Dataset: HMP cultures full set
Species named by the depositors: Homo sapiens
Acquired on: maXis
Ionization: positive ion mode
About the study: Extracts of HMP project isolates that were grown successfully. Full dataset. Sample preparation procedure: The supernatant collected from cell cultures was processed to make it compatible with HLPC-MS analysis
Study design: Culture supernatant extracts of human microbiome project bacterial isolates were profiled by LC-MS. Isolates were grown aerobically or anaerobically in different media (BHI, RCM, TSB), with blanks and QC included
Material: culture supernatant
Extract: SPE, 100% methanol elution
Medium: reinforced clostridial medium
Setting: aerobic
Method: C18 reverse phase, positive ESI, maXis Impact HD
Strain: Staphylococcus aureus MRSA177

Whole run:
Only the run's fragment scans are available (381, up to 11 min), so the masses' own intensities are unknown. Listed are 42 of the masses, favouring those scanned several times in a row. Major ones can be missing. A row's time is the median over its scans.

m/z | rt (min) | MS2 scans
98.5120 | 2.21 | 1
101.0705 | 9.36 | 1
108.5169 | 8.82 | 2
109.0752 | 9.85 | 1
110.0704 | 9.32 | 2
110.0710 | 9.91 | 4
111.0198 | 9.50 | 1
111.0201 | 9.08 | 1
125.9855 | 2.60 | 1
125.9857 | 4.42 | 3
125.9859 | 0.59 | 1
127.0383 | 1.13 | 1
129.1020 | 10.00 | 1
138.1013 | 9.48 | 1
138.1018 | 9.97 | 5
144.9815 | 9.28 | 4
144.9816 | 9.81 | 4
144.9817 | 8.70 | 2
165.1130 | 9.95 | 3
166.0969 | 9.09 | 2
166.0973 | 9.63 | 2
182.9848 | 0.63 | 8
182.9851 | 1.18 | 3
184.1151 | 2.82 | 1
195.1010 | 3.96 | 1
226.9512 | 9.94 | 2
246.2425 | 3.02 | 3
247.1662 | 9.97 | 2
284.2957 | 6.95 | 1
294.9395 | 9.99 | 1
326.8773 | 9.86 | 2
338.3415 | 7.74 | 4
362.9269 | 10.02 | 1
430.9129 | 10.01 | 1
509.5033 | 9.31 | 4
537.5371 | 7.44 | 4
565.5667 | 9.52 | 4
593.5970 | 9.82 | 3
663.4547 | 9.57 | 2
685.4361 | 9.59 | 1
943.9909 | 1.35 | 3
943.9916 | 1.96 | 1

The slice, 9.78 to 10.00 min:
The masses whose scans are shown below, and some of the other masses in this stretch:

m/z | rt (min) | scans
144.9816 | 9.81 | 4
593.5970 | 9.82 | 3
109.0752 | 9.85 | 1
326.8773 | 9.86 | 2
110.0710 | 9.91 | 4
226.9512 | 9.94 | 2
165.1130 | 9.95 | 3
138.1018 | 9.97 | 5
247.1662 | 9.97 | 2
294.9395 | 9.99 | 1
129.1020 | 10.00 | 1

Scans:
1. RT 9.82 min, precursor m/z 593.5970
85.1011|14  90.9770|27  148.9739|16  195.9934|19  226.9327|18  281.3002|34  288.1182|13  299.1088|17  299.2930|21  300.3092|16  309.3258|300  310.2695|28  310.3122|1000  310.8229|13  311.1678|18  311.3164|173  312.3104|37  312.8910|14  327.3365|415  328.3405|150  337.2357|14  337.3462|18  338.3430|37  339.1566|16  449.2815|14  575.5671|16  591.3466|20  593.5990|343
Ion formula C38H77N2O2+; adduct and structure open. A better scan would help confirm this.

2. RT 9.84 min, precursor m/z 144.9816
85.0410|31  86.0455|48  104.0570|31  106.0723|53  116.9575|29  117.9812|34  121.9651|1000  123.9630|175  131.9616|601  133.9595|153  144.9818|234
Reads as inorganic or metal-containing ion.

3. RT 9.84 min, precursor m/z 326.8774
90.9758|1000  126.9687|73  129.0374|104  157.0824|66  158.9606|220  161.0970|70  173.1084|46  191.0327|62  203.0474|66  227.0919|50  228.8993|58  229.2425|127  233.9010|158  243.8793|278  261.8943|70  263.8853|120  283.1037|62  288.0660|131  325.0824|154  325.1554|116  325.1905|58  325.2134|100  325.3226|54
Probably not a sample metabolite as such: salt cluster ion, C2H4O4Cl2F3Na3K+. A better scan would help confirm this.

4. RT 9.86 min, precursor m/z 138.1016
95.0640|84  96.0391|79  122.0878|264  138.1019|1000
Ion formula probably C7H12N3+. A better scan would help confirm this.

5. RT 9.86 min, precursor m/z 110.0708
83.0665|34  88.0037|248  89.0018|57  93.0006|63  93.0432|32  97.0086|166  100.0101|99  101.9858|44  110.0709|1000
Ion formula C5H8N3+; adduct and structure open. A better scan would help confirm this.

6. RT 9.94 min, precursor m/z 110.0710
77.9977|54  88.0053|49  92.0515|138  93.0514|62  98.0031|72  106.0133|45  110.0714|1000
Ion formula C5H8N3+; adduct and structure open. A better scan would help confirm this.

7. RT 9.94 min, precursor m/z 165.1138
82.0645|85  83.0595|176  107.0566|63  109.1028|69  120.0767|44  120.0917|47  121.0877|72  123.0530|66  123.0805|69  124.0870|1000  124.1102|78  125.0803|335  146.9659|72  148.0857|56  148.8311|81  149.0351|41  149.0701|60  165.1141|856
Ion formula probably C8H13N4+.
Peak formulas, by exact mass:
- m/z 82.0645 C5H8N+
- m/z 83.0595 C4H7N2+
- m/z 124.0870 C6H10N3+
- m/z 148.0857 C8H10N3+
- m/z 165.1141 precursor

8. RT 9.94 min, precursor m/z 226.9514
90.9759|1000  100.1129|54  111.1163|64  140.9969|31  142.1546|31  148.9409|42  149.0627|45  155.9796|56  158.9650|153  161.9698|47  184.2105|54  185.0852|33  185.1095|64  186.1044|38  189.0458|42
Reads as salt cluster ion.

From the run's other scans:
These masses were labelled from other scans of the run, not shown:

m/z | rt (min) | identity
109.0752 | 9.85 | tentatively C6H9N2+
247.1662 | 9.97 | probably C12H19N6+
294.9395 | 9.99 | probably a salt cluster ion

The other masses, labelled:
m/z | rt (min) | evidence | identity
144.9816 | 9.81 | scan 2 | probably an inorganic or metal-containing ion
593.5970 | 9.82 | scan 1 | probably C38H77N2O2+
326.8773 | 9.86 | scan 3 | probably a salt cluster ion
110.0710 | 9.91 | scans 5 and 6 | probably C5H8N3+
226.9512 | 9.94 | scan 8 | probably a salt cluster ion
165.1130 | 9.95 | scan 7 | tentatively C8H13N4+
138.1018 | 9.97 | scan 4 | tentatively C7H12N3+
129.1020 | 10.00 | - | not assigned